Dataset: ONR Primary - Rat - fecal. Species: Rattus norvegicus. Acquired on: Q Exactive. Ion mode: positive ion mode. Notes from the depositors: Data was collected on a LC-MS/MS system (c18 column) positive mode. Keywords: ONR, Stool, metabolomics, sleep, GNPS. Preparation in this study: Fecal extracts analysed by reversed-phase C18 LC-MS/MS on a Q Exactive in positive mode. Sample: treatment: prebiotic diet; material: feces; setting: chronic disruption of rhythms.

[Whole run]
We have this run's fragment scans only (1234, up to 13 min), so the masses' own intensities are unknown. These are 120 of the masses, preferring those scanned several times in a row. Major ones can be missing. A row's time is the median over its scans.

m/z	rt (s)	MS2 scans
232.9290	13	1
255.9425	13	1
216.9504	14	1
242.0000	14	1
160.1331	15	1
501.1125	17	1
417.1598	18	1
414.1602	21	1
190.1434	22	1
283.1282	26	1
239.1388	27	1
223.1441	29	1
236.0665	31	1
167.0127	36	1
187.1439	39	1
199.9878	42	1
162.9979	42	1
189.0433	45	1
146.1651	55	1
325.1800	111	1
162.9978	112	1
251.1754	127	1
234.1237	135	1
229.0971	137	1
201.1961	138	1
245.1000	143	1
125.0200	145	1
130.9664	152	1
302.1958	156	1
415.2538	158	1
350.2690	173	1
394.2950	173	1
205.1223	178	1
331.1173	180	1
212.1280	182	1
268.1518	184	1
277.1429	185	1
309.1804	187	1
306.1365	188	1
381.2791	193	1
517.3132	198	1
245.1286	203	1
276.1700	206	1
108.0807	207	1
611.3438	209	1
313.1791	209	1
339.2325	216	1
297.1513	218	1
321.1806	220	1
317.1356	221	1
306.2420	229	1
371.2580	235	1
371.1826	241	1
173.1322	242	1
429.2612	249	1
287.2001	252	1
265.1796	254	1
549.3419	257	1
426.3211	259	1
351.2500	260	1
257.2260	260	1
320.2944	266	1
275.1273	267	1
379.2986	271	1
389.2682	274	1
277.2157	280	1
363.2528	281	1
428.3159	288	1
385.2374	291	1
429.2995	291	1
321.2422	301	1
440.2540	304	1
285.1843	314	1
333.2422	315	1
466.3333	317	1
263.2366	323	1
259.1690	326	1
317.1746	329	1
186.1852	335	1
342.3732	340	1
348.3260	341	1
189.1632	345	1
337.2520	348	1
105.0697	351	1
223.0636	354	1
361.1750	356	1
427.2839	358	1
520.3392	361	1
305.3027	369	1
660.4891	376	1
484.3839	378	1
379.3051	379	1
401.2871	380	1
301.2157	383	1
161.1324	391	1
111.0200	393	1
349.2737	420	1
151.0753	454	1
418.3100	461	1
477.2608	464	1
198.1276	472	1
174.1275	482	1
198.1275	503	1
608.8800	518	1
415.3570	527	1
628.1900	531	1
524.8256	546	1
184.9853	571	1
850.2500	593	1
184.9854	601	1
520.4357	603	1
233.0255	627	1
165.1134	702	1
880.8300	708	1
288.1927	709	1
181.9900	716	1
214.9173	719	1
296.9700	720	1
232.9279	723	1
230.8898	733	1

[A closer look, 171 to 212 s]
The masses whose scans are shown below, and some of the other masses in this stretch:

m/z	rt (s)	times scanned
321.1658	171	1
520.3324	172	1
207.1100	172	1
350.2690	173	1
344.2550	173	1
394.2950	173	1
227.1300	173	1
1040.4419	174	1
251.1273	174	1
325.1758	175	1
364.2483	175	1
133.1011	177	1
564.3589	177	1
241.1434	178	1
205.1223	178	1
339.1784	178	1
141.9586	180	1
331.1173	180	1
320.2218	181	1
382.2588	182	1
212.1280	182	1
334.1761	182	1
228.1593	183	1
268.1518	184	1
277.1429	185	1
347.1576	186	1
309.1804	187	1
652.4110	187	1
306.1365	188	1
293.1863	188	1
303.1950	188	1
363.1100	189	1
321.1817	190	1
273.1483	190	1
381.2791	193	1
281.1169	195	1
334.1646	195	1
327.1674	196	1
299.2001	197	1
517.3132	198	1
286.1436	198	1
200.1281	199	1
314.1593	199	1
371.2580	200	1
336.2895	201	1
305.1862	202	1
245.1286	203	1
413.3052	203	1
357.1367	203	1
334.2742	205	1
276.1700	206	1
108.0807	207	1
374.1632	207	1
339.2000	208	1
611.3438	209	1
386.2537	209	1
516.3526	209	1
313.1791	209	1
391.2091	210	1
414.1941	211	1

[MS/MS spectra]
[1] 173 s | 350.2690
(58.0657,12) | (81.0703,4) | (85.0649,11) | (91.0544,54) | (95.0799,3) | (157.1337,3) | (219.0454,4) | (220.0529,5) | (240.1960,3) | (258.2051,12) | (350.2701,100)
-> Peaks explained: 91.0544 C7H7+, 85.0649 C5H9O+, 81.0703 C6H9+, 58.0657 C3H8N+. C21H36NO3+; most likely C21H36NO3 as [M]+. No structure assigned. (p = 0.80).
Possible structures for C21H36NO3 [M]+ (probability):
- 22% C[N+](C)(CCCCCCCCCCC(O)C(=O)O)Cc1ccccc1 (in silico)
- 78% none of these

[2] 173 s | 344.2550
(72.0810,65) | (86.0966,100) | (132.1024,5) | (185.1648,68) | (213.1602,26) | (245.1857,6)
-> Assigned product ions: 245.1857 C12H25N2O3+, 213.1602 C11H21N2O2+, 185.1648 C10H21N2O+, 132.1024 C6H14NO2+, 86.0966 C5H12N+, 72.0810 C4H10N+. C17H34N3O4+; most likely C17H33N3O4 as [M+H]+. No structure assigned. (p = 0.99).
Possible structures for C17H33N3O4 [M+H]+ (probability):
- 6% Val-Ile-Ile, CCC(C)C(NC(=O)C(NC(=O)C(N)C(C)C)C(C)CC)C(=O)O
- 4% Val-Ile-Leu, CCC(C)C(NC(=O)C(N)C(C)C)C(=O)NC(CC(C)C)C(=O)O
- 3% Val-Leu-Ile, CCC(C)C(NC(=O)C(CC(C)C)NC(=O)C(N)C(C)C)C(=O)O
- 87% none of these

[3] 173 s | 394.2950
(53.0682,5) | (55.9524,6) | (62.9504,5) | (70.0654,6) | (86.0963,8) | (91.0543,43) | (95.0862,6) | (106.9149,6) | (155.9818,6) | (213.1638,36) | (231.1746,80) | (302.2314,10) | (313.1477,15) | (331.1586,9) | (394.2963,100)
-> Fragments: 231.1746 C16H23O+, 91.0543 C7H7+. Tentative composition C23H40NO4+. (p = 0.51)

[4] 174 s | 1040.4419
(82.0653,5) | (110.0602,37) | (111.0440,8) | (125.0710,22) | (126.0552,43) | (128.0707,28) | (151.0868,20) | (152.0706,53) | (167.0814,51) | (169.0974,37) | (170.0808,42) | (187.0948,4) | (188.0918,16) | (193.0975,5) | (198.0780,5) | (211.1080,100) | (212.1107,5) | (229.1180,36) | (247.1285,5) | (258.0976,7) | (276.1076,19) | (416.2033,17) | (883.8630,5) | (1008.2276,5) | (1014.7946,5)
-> Small ions: 169.0974 C8H13N2O2+, 167.0814 C8H11N2O2+, 152.0706 C8H10NO2+, 126.0552 C6H8NO2+, 110.0602 C6H8NO+. No confident formula. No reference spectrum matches.

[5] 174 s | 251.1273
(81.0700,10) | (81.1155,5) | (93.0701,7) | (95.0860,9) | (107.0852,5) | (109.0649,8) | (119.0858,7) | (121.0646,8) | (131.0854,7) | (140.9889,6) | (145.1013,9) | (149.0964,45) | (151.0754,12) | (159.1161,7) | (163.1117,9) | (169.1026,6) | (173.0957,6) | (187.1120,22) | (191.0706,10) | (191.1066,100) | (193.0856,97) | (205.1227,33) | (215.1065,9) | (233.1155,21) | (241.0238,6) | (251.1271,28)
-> Assigned ions: 193.0856 C11H13O3+, 191.1066 C12H15O2+. C14H19O4+; most likely C14H18O4 as [M+H]+. No structure assigned. (p = 0.91)

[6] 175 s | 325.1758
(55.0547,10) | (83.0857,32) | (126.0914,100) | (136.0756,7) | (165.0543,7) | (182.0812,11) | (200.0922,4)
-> Assigned ions: 182.0812 C9H12NO3+, 126.0914 C7H12NO+, 83.0857 C6H11+, 55.0547 C4H7+. Tentative composition C16H25N2O5+. (p = 0.58)

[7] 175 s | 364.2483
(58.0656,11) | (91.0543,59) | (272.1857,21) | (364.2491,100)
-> Assigned product ions: 272.1857 C14H26NO4+, 91.0543 C7H7+, 58.0656 C3H8N+. Composition C21H34NO4+; not identified further. (p = 0.92)

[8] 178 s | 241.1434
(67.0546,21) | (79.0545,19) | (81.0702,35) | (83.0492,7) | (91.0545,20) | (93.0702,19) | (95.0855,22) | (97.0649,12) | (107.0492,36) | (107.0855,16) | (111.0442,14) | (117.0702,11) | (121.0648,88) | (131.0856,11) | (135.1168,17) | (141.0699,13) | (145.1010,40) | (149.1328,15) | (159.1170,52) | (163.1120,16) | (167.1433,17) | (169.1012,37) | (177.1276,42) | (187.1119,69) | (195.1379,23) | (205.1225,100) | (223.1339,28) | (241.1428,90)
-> Assigned ions: 205.1225 C13H17O2+, 187.1119 C13H15O+, 159.1170 C12H15+, 121.0648 C8H9O+. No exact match. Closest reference: Isolactarorufin, CC1(C)CC2C(C1)C(C)(O)C13CC1(COC3=O)C2O ([M+H]+ 267.1591), shifted by -26.0157 (-C2H2). That gives C13H20O4 ([M+H]+). The link is tentative.

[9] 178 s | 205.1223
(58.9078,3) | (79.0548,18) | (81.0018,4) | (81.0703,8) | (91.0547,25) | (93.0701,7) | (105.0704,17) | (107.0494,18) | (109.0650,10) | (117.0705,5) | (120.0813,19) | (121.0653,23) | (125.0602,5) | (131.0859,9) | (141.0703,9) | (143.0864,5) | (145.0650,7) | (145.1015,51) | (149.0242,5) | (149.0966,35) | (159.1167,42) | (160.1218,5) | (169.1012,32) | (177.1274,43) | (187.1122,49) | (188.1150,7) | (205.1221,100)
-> Comes out with scan 8, and together they fit one molecule, C13H20O4, as [M+H]+ there and [M+H-2H2O]+ here. The ion is then C13H17O2+.

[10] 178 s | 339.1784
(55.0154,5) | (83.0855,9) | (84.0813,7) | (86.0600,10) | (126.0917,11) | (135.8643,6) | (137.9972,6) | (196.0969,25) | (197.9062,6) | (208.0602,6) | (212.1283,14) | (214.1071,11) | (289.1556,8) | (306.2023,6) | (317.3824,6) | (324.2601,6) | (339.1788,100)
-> Small ions: 126.0917 C7H12NO+, 86.0600 C4H8NO+, 84.0813 C5H10N+, 83.0855 C6H11+. Often a marker: 84.0813 (lysine or pipecolate immonium); isomers are possible. No confident formula. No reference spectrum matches.

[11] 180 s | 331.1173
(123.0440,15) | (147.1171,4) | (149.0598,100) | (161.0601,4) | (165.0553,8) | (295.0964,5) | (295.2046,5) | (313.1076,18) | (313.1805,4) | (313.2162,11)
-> Assigned product ions: 313.1076 C18H17O5+, 149.0598 C9H9O2+, 123.0440 C7H7O2+. C18H19O6+; most likely C18H18O6 as [M+H]+. No structure assigned. (p = 0.94).
Possible structures for C18H18O6 [M+H]+ (probability):
- 13% 3,4-bis[(3,4-dihydroxyphenyl)methyl]oxolan-2-one, O=C1OCC(Cc2ccc(O)c(O)c2)C1Cc1ccc(O)c(O)c1
- 6% O=C1OCC(Cc2cc(O)cc(O)c2)C1Cc1cc(O)cc(O)c1 (in silico)
- 81% none of these

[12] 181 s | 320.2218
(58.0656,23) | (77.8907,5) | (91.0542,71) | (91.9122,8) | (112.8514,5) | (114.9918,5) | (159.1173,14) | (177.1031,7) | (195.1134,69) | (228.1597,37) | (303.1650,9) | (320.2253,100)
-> Small ions: 159.1173 C12H15+, 91.0542 C7H7+, 58.0656 C3H8N+. Often a marker: 91.0542 (benzyl or tropylium); isomers are possible. No confident formula. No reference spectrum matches.

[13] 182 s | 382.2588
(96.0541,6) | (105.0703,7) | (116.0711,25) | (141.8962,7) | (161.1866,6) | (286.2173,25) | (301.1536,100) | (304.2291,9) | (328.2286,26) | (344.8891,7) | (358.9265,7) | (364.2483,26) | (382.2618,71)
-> Mass differences fit H2O to 364.2483, 3 H2O to 328.2286. Small ions: 116.0711 C5H10NO2+, 105.0703 C8H9+. No confident formula. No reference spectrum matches.

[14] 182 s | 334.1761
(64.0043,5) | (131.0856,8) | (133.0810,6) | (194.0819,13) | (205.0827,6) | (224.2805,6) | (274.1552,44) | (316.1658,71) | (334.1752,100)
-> C17H24N3O4+; most likely C17H23N3O4 as [M+H]+. No structure assigned. (p = 0.88)

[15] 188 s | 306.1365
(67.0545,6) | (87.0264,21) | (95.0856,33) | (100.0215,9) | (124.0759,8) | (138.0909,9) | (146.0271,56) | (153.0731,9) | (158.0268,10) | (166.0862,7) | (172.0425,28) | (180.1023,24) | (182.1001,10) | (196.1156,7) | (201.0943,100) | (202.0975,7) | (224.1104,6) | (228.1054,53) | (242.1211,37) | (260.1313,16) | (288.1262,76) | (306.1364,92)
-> C13H24NO5S+; most likely C13H23NO5S as [M+H]+. No structure assigned. (p = 0.98) Likely class: Carboxylic acids and derivatives.

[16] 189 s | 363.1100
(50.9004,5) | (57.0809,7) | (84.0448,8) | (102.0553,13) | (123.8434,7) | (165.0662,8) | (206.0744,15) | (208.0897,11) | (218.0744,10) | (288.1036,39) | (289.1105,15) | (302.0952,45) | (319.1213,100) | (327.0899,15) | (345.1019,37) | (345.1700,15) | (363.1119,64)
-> Mass differences fit 2 H2O to 327.0899, CO2 to 319.1213, C2H2O3 to 289.1105. Small ions: 102.0553 C4H8NO2+, 84.0448 C4H6NO+. Ranked ion formulas (unconfirmed): C18H20ClN2O4+, score 0.19. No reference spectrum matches.

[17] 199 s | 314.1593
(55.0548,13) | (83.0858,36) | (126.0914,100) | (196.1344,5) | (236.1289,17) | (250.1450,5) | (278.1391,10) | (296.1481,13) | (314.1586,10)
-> Composition C15H24NO6+; not identified further. (p = 0.97)

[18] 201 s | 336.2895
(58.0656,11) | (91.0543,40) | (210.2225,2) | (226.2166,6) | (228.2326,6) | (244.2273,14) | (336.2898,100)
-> Fragments: 244.2273 C14H30NO2+, 91.0543 C7H7+. C21H38NO2+; most likely C21H38NO2 as [M]+. No structure assigned. (p = 0.94).
Possible structures for C21H38NO2 [M]+ (probability):
- 18% C[N+](C)(CCCCCCCCCCC(O)CO)Cc1ccccc1 (in silico)
- 82% none of these

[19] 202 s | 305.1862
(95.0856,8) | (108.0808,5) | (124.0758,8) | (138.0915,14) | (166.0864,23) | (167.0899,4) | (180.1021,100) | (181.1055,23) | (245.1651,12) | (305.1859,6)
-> Composition C17H25N2O3+; not identified further. (p = 0.98)

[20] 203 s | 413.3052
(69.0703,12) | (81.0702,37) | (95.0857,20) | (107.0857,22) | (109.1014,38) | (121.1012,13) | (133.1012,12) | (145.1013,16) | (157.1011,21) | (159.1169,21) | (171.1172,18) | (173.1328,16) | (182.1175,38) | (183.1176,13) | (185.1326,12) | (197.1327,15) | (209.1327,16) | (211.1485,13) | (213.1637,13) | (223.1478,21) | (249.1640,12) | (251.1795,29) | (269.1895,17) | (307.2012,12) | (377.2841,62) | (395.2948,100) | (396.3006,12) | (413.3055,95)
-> Level 3: related to the [M+H-2H2O]+ ion of 5beta-Bufol, CC(CCCC(C)(O)CO)C1CCC2C3C(O)CC4CC(O)CCC4(C)C3CC(O)C12C, with -H4 (-4.0313 Da). That gives C27H41O3+. Treat the relationship as a lead only.

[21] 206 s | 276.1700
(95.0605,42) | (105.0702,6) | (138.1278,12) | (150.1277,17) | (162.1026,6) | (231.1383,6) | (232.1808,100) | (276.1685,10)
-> Composition C15H22N3O2+; not identified further. (p = 0.95).
Possible structures for C15H21N3O2 [M+H]+ (probability):
- 12% CCCCCc1cccn1C(Cc1cnc[nH]1)C(=O)O (in silico)
- 88% none of these

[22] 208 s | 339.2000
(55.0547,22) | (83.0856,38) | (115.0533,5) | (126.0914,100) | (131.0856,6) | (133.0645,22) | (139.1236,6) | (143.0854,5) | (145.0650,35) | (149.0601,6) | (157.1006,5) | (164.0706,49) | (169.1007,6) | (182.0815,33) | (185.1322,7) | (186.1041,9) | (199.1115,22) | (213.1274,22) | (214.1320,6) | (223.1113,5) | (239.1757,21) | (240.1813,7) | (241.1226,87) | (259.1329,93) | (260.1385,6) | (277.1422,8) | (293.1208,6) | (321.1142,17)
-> Small ions: 139.1236 C8H15N2+, 131.0856 C10H11+, 126.0914 C7H12NO+, 83.0856 C6H11+, 55.0547 C4H7+. No confident formula. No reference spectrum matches.

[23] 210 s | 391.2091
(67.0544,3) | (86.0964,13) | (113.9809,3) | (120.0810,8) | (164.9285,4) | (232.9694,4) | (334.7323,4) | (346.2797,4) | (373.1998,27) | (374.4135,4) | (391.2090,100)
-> Mass differences fit H2O to 373.1998. Small ions: 120.0810 C8H10N+, 86.0964 C5H12N+, 67.0544 C5H7+. Often a marker: 120.0810 (phenylalanine immonium), 86.0964 (leucine or isoleucine immonium); isomers are possible. No confident formula. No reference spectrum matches.

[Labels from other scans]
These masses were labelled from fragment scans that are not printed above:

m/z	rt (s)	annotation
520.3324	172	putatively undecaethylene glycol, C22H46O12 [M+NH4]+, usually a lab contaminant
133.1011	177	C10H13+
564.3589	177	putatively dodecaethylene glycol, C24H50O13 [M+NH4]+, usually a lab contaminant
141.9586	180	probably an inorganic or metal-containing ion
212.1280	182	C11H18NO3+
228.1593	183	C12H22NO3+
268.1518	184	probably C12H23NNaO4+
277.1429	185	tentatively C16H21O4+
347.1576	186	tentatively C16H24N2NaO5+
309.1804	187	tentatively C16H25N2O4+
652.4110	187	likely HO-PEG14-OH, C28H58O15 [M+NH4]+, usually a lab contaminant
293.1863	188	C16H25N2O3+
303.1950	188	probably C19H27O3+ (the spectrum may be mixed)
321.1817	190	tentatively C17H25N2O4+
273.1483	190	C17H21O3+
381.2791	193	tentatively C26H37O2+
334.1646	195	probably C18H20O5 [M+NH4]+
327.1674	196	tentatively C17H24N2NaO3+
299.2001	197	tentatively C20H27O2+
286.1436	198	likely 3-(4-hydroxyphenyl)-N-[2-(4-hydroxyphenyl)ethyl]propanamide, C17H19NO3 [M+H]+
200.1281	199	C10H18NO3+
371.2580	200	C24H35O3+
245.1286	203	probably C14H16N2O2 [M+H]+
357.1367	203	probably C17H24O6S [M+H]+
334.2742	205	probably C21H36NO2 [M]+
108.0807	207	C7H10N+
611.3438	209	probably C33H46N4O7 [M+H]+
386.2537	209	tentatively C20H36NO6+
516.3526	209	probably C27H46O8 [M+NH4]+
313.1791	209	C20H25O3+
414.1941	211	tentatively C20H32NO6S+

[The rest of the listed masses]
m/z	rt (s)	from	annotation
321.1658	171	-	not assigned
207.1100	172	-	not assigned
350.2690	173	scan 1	probably C21H36NO3 [M]+
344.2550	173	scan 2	probably C17H33N3O4 [M+H]+
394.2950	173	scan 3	tentatively C23H40NO4+
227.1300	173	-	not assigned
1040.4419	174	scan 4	not assigned
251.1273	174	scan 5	probably C14H18O4 [M+H]+
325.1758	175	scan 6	tentatively C16H25N2O5+
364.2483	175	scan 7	C21H34NO4+
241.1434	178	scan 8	probably C13H20O4 [M+H]+
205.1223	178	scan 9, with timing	probably [M+H-2H2O]+ of the molecule that gives 241.1434 (C13H20O4)
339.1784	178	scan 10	not assigned
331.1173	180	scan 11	probably C18H18O6 [M+H]+
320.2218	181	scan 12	not assigned
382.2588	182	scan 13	not assigned
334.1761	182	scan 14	probably C17H23N3O4 [M+H]+
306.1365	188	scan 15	probably C13H23NO5S [M+H]+
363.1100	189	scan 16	not assigned
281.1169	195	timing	probably [M+H-2H2O]+ of the molecule that gives 334.1646 (C18H20O5)
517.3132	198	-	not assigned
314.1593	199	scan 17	C15H24NO6+
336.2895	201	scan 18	probably C21H38NO2 [M]+
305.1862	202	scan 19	C17H25N2O3+
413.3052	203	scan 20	C27H41O3+
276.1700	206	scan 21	C15H22N3O2+
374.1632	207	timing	probably [M+NH4]+ of the molecule that gives 357.1367 (C17H24O6S)
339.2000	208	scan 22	not assigned
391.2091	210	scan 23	not assigned

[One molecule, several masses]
- At 178 s, 2 masses probably come from one molecule, C13H20O4: 241.1434 [M+H]+ and 205.1223 [M+H-2H2O]+.
- At 195 s, 2 masses probably come from one molecule, C18H20O5: 334.1646 [M+NH4]+ and 281.1169 [M+H-2H2O]+.
- At 203 s, 2 masses probably come from one molecule, C17H24O6S: 357.1367 [M+H]+ and 374.1632 [M+NH4]+.